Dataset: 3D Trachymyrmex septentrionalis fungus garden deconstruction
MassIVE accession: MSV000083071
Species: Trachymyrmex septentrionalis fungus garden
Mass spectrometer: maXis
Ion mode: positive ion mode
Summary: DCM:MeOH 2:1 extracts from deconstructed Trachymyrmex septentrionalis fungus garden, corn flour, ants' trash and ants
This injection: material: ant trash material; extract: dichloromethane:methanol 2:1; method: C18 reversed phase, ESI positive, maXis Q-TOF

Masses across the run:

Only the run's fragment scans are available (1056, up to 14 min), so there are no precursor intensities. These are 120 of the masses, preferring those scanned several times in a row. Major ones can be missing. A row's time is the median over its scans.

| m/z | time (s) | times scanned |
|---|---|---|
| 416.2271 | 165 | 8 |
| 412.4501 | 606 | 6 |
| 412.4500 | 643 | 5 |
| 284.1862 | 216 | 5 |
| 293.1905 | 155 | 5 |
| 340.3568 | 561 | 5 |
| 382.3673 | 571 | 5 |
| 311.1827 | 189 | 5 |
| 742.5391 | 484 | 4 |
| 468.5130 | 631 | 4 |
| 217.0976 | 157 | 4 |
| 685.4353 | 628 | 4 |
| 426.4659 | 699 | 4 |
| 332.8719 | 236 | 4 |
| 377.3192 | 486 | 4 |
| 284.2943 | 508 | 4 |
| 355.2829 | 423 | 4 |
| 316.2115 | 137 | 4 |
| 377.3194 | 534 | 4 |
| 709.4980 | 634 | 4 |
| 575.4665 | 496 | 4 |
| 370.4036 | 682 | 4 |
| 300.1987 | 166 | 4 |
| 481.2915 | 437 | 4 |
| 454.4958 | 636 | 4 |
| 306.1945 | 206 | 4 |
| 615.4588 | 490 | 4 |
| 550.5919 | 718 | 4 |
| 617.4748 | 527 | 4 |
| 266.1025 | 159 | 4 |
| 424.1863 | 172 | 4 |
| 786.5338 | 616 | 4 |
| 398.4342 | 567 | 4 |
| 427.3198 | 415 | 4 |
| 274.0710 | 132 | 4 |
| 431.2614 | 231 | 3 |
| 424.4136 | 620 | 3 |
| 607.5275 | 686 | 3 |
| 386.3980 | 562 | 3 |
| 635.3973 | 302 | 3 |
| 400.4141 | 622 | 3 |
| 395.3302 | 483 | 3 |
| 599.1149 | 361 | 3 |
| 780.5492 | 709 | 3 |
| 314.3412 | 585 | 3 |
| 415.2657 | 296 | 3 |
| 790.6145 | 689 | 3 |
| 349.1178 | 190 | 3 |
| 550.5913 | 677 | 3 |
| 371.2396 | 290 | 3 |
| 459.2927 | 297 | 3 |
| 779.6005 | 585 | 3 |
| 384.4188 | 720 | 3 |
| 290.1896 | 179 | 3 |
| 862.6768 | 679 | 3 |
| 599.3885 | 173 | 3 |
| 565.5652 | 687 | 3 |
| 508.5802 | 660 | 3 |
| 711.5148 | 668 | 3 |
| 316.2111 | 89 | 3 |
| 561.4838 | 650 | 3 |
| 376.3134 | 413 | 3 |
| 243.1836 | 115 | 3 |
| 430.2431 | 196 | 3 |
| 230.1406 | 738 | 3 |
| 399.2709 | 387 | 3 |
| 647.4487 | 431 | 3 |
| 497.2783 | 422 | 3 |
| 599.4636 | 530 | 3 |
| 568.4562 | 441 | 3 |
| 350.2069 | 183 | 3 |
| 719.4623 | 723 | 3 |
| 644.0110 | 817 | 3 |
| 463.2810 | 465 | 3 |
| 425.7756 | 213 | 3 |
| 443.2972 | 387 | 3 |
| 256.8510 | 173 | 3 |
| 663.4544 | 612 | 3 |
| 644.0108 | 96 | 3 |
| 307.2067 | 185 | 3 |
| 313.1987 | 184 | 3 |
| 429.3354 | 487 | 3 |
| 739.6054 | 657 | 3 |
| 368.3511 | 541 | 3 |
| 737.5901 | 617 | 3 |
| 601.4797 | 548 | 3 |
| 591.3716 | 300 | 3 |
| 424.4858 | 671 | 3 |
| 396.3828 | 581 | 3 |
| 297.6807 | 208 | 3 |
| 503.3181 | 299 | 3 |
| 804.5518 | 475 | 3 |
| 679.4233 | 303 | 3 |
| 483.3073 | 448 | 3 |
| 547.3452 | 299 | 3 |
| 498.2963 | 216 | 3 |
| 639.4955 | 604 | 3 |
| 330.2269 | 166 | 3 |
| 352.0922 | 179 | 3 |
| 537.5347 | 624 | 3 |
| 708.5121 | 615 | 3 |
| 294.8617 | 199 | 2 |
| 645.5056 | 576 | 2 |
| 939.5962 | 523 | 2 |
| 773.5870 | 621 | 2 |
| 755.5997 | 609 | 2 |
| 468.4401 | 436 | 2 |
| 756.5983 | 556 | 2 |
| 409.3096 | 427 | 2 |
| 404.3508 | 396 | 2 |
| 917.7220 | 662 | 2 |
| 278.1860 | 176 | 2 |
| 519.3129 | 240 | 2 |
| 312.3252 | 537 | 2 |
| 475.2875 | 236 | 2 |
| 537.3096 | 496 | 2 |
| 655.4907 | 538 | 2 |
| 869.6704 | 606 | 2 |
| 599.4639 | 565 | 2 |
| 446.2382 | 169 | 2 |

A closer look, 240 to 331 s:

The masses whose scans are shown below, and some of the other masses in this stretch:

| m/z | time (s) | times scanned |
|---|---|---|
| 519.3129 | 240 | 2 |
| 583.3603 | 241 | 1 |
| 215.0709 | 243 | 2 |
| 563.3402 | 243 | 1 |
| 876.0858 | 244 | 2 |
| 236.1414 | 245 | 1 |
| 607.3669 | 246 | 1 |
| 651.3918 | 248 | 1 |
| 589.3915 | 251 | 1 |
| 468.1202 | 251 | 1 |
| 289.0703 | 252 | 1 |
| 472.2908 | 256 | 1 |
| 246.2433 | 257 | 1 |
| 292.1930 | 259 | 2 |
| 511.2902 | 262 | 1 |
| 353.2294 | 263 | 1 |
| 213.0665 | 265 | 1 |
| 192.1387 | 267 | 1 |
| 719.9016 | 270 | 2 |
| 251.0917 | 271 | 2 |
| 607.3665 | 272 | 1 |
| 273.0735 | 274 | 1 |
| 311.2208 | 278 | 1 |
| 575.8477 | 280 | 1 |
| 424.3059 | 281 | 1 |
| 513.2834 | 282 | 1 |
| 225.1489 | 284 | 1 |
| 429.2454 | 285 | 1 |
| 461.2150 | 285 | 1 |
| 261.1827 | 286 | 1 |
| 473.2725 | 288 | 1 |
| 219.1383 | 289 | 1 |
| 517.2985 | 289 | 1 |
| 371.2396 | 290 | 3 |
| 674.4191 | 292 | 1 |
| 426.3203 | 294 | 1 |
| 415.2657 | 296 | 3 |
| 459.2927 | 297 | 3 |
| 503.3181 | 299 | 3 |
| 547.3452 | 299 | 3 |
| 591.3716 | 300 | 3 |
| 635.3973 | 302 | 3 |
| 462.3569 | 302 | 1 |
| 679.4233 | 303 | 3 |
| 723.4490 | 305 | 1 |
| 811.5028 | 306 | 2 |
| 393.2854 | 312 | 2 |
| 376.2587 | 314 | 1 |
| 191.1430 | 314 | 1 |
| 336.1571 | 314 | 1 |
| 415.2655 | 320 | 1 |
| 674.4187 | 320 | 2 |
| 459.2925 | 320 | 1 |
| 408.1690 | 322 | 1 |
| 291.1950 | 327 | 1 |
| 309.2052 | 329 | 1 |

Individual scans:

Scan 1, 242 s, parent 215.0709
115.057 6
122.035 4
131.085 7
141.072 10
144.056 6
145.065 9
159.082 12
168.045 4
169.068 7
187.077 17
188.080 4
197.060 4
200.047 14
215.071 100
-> The ion is C13H11O3+. A better scan would help confirm this.
Annotated peaks:
- 215.071: C13H11O3+ precursor
- 200.047: C12H8O3+•
- 197.060: C13H9O2+ (loss of H2O)
- 187.077: C12H11O2+ (loss of CO)
- 159.082: C11H11O+ (loss of C2O2)
- 145.065: C10H9O+ (loss of C3H2O2)
- 144.056: C10H8O+•
- 131.085: C10H11+ (loss of C3O3)
Chance of each structure for C13H10O3 [M+H]+:
- 0.06 4,5'-Dimethylangelicin, Cc1cc2c(ccc3c(C)cc(=O)oc32)o1
- 0.04 4,4'-Dimethylangelicin, Cc1cc(=O)oc2c1ccc1occ(C)c12
- 0.03 1,7-dimethylpyrano[3,4-b][1]benzofuran-3-one, Cc1ccc2c(c1)oc1c(C)oc(=O)cc12
- 0.03 10-methyl-8H-pyrano[3,2-g]chromen-2-one, Cc1c2c(cc3ccc(=O)oc13)C=CCO2
- 0.84 not listed

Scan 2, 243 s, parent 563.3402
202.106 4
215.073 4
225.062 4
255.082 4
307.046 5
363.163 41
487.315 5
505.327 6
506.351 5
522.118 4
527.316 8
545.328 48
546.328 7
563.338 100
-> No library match. Formula: undetermined.

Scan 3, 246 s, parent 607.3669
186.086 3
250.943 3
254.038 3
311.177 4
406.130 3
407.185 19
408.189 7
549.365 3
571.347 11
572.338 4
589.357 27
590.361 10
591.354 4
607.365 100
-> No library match. Formula: undetermined. Neutral losses: H2O to 589.357, 2 H2O to 571.347.

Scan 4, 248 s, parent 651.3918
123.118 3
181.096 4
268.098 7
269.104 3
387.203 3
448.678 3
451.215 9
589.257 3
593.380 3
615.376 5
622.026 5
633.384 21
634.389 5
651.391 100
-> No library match. Formula: undetermined. Neutral losses: H2O to 633.384, 2 H2O to 615.376. By mass alone: 123.118 C9H15+.

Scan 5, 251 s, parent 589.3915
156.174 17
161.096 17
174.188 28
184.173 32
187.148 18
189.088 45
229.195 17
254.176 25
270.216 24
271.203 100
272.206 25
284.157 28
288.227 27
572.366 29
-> C27H53N6O8+; most likely C27H52N6O8 as [M+H]+. No structure assigned.
Annotated peaks:
- 572.366: C27H50N5O8+ (loss of NH3)
- 284.157: C8H22N5O6+
- 271.203: C14H27N2O3+
- 254.176: C14H24NO3+
- 229.195: C17H25+
- 187.148: C14H19+
- 161.096: C11H13O+

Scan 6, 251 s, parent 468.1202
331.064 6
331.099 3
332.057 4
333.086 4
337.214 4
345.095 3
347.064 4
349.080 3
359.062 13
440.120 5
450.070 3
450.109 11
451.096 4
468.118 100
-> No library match. Formula candidates: C21H21F3N3O4S+, score 0.17; C20H20F2N3O8+, score 0.14. Neutral losses: NH3 to 451.096, H2O to 450.109.

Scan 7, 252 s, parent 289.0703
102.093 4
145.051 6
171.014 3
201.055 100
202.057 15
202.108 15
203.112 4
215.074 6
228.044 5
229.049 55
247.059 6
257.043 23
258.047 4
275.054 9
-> The ion is C15H13O6+. A better scan would help confirm this.
Annotated peaks:
- 229.049: C13H9O4+ (loss of C2H4O2)
- 201.055: C12H9O3+ (loss of C3H4O3)

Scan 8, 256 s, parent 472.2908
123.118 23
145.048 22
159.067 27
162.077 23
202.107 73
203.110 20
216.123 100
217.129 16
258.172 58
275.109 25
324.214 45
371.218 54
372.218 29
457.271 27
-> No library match. Formula: undetermined. By mass alone: 123.118 C9H15+.

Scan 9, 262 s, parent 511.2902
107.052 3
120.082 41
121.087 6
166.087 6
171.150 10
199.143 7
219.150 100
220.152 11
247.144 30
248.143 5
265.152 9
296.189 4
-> [M+H]+ of C28H38N4O5; a weak lead is Bilaid A, CC(C)C(NC(=O)C(N)Cc1ccccc1)C(=O)NC(C(=O)NC(Cc1ccccc1)C(=O)O)C(C)C or something close to it.
Annotated peaks:
- 265.152: C9H21N4O5+
- 248.143: C18H18N+
- 247.144: C14H19N2O2+
- 219.150: C13H19N2O+
- 199.143: C10H19N2O2+
- 171.150: C9H19N2O+
- 166.087: C9H12NO2+
- 120.082: C8H10N+

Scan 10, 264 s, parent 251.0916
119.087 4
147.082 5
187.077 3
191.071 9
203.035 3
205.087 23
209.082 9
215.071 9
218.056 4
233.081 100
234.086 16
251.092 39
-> Best structure, with high confidence: Citrinin, CC1=C2C(=COC(C)C2C)C(=O)C(C(=O)O)=C1O (C13H14O5, [M+H]+).
Annotated peaks:
- 251.092: C13H15O5+ precursor
- 233.081: C13H13O4+ (loss of H2O)
- 215.071: C13H11O3+ (loss of 2 H2O)
- 209.082: C11H13O4+ (loss of C2H2O)
- 205.087: C12H13O3+ (loss of CH2O2)
- 191.071: C11H11O3+ (loss of C2H4O2)
- 147.082: C10H11O+
Chance of each structure for C13H14O5 [M+H]+:
- 0.99 Citrinin, CC1=C2C(=COC(C)C2C)C(=O)C(C(=O)O)=C1O
- 0.01 not listed

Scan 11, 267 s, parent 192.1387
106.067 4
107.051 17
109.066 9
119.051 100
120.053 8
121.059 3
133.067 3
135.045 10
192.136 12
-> The ion is C12H18NO+. Much of the strong signal is not assigned to this ion.

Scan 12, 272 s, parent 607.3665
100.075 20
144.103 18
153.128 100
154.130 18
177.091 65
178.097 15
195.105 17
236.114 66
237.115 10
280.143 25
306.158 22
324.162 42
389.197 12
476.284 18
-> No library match. Formula: undetermined. By mass alone: 153.128 C10H17O+, 144.103 C7H14NO2+.

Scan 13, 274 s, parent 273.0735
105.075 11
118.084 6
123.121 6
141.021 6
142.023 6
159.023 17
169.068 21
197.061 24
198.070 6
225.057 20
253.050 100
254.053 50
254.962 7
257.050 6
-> Appears at about the same time as scan 10, and the two masses fit one molecule, C13H14O5, as [M+H]+ there and [M+Na]+ here. The ion is then C13H14NaO5+.

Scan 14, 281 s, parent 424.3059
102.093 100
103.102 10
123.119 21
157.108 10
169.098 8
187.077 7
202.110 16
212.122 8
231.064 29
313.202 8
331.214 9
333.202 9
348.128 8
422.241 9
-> Ion formula probably C24H42NO5+.
Annotated peaks:
- 313.202: C17H29O5+
- 187.077: C12H11O2+
- 102.093: C5H12NO+

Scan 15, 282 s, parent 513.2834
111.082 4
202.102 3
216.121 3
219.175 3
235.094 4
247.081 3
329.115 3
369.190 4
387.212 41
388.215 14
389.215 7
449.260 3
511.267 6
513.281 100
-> Ion formula probably C28H42NaO7+. A better scan would help confirm this.

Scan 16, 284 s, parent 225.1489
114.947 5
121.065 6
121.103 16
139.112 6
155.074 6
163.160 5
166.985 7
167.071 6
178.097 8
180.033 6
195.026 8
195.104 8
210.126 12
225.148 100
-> Ion formula probably C13H21O3+.

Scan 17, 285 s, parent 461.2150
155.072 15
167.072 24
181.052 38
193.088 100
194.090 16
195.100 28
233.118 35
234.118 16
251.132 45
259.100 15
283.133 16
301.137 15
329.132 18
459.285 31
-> Ion formula probably C25H33O8+. Much of the strong signal is not assigned to this ion.

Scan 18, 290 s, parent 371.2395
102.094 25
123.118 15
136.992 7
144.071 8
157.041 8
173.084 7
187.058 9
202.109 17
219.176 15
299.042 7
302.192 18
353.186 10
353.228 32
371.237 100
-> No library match. Formula: undetermined. By mass alone: 123.118 C9H15+.

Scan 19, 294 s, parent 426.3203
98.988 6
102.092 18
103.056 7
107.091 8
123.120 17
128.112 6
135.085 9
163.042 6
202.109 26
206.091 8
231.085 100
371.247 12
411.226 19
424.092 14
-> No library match. Formula: undetermined.

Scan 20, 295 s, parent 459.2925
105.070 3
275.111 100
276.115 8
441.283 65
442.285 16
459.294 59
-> C22H44NaO8+; most likely C22H44O8 as [M+Na]+. No structure assigned.
Annotated peaks:
- 459.294: C22H44NaO8+ precursor
- 441.283: C22H42NaO7+ (loss of H2O)
- 275.111: C10H20NaO7+

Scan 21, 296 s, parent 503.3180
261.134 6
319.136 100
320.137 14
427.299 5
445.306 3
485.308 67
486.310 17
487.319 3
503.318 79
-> C24H48NaO9+; most likely C24H48O9 as [M+Na]+. No structure assigned.
Annotated peaks:
- 503.318: C24H48NaO9+ precursor
- 485.308: C24H46NaO8+ (loss of H2O)
- 319.136: C12H24NaO8+
- 261.134: C12H21O6+

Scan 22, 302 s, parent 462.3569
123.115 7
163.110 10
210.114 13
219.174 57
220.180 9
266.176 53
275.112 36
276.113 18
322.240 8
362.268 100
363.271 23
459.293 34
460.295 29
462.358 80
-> C28H48NO4+; most likely C28H47NO4 as [M+H]+. No structure assigned.
Annotated peaks:
- 462.358: C28H48NO4+ precursor
- 362.268: C22H36NO3+
- 322.240: C19H32NO3+
- 266.176: C15H24NO3+
- 219.174: C15H23O+
- 210.114: C11H16NO3+
Chance of each structure for C28H47NO4 [M+H]+:
- 0.16 CC(C)(C)c1cc(CCC(=O)OCCN2C(C)(C)CC(O)CC2(C)C)cc(C(C)(C)C)c1O (in silico)
- 0.15 CCCCc1cc(CCC(=O)OCCN2C(C)(C)CC(O)CC2(C)C)cc(CCCC)c1O
- 0.69 not listed

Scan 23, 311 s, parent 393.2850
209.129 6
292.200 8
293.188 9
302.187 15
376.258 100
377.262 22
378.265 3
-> Tentatively CC(C)(C)C(=O)Nc1cc(NC(=O)C(C)(C)C)cc(NC(=O)C(C)(C)C)c1 (C21H33N3O3, [M+NH4]+).
Annotated peaks:
- 376.258: C21H34N3O3+ (loss of NH3)
- 302.187: C19H26O3+•
- 293.188: C16H25N2O3+
- 209.129: C11H17N2O2+
Chance of each structure for C21H33N3O3 [M+NH4]+:
- 0.67 CC(C)(C)C(=O)Nc1cc(NC(=O)C(C)(C)C)cc(NC(=O)C(C)(C)C)c1
- 0.05 N-[3,5-bis(2-methylbutanoylamino)phenyl]-2-methylbutanamide, CCC(C)C(=O)Nc1cc(NC(=O)C(C)CC)cc(NC(=O)C(C)CC)c1
- 0.28 not listed

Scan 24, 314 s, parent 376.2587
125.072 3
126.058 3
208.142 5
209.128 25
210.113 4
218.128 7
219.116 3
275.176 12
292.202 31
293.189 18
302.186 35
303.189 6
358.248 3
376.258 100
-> Appears at about the same time as scan 23, and together they fit one molecule, C21H33N3O3, as [M+NH4]+ there and [M+H]+ here. So this ion is probably C21H34N3O3+.
Annotated peaks:
- 376.258: C21H34N3O3+ precursor
- 358.248: C21H32N3O2+ (loss of H2O)
- 302.186: C17H24N3O2+ (loss of C4H10O)
- 292.202: C16H26N3O2+ (loss of C5H8O)
- 275.176: C16H23N2O2+
- 218.128: C12H16N3O+
- 210.113: C11H16NO3+
- 209.128: C11H17N2O2+
- 125.072: C6H9N2O+

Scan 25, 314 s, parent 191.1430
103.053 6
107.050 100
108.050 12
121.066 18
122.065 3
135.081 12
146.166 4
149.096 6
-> The ion is C13H19O+.
Annotated peaks:
- 149.096: C10H13O+ (loss of C3H6)
- 135.081: C9H11O+ (loss of C4H8)
- 121.066: C8H9O+ (loss of C5H10)
- 107.050: C7H7O+ (loss of C6H12)
- 103.053: C8H7+ (loss of C5H12O)

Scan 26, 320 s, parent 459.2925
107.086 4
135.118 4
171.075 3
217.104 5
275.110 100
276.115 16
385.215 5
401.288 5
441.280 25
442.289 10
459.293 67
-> C22H44NaO8+; most likely C22H44O8 as [M+Na]+. No structure assigned.
Annotated peaks:
- 459.293: C22H44NaO8+ precursor
- 401.288: C20H42NaO6+ (loss of C2H2O2)
- 275.110: C10H20NaO7+
- 217.104: C8H18NaO5+

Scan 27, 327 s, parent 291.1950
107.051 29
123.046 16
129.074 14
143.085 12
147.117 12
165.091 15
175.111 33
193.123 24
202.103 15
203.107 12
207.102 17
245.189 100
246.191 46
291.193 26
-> The ion is C18H27O3+. A better scan would help confirm this.

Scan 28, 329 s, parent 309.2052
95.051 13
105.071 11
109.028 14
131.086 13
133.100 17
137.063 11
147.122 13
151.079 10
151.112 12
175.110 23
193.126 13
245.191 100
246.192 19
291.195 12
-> The ion is C18H29O4+. A better scan would help confirm this.
Annotated peaks:
- 291.195: C18H27O3+ (loss of H2O)
- 245.191: C17H25O+ (loss of CH2O2 + H2O)
- 151.112: C10H15O+
- 131.086: C10H11+
- 109.028: C6H5O2+
- 105.071: C8H9+

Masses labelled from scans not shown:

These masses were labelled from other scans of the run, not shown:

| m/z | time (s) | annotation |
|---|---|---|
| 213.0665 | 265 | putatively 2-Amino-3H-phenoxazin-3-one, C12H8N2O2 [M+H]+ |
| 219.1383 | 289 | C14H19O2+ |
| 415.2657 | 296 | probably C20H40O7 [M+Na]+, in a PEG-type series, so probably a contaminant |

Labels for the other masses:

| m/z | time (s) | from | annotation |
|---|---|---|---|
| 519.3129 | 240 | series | probably a PEG-type polymer or detergent, one of a series 44.026 Da apart in neutral mass |
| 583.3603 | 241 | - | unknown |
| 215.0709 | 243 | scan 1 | probably C13H11O3+ |
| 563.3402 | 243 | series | probably a PEG-type polymer or detergent, one of a series 44.026 Da apart in neutral mass |
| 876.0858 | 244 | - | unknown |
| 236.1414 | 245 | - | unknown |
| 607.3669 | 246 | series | probably a PEG-type polymer or detergent, one of a series 44.026 Da apart in neutral mass |
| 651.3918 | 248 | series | probably a PEG-type polymer or detergent, one of a series 44.026 Da apart in neutral mass |
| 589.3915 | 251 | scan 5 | probably C27H52N6O8 [M+H]+ |
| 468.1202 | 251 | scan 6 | unknown |
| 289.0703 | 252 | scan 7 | probably C15H13O6+ |
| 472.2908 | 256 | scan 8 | unknown |
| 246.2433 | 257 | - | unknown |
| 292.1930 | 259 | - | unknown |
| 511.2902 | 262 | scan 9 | tentatively Bilaid A or an isomer, C28H38N4O5 [M+H]+ |
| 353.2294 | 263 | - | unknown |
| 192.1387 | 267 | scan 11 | probably C12H18NO+ (the spectrum may be mixed) |
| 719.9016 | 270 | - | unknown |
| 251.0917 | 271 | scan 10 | Citrinin, C13H14O5 [M+H]+ |
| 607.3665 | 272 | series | probably a PEG-type polymer or detergent, one of a series 44.026 Da apart in neutral mass |
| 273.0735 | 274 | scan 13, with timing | probably [M+Na]+ of the molecule that gives 251.0917 (Citrinin) |
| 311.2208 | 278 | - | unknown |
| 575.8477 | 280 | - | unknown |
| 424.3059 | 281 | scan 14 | tentatively C24H42NO5+ |
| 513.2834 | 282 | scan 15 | tentatively C28H42NaO7+ |
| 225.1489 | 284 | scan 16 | tentatively C13H21O3+ |
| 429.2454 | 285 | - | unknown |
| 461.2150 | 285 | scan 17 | tentatively C25H33O8+ (the spectrum may be mixed) |
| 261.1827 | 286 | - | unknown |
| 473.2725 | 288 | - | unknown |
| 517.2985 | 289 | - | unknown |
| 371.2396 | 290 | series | probably a PEG-type polymer or detergent, one of a series 44.026 Da apart in neutral mass |
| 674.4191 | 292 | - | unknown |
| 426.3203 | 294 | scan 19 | unknown |
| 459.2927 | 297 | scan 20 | probably C22H44O8 [M+Na]+, in a PEG-type series, so probably a contaminant |
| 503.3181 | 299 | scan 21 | probably C24H48O9 [M+Na]+, in a PEG-type series, so probably a contaminant |
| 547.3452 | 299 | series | probably a PEG-type polymer or detergent, one of a series 44.026 Da apart in neutral mass |
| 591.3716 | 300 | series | probably a PEG-type polymer or detergent, one of a series 44.026 Da apart in neutral mass |
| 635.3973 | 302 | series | probably a PEG-type polymer or detergent, one of a series 44.026 Da apart in neutral mass |
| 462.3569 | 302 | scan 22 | probably C28H47NO4 [M+H]+ |
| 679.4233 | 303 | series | probably a PEG-type polymer or detergent, one of a series 44.026 Da apart in neutral mass |
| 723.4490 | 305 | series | probably a PEG-type polymer or detergent, one of a series 44.026 Da apart in neutral mass |
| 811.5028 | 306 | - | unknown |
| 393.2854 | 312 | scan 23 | tentatively CC(C)(C)C(=O)Nc1cc(NC(=O)C(C)(C)C)cc(NC(=O)C(C)(C)C)c1, C21H33N3O3 [M+NH4]+, usually a lab contaminant |
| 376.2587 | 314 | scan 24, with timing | probably [M+H]+ of the molecule that gives 393.2854 (C21H33N3O3), usually a lab contaminant |
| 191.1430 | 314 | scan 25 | C13H19O+ |
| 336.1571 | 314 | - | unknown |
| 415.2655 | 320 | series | probably a PEG-type polymer or detergent, one of a series 44.026 Da apart in neutral mass |
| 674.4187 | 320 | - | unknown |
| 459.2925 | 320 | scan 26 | probably C22H44O8 [M+Na]+, in a PEG-type series, so probably a contaminant |
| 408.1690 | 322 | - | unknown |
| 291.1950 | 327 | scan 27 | probably C18H27O3+ |
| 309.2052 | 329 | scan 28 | probably C18H29O4+ |

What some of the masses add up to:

- At 271 s, 2 masses probably come from one molecule, Citrinin (C13H14O5): 251.0917 [M+H]+ and 273.0735 [M+Na]+.
- At 312 s, 2 masses probably come from one molecule, tentatively CC(C)(C)C(=O)Nc1cc(NC(=O)C(C)(C)C)cc(NC(=O)C(C)(C)C)c1 (C21H33N3O3), usually a lab contaminant: 393.2854 [M+NH4]+ and 376.2587 [M+H]+.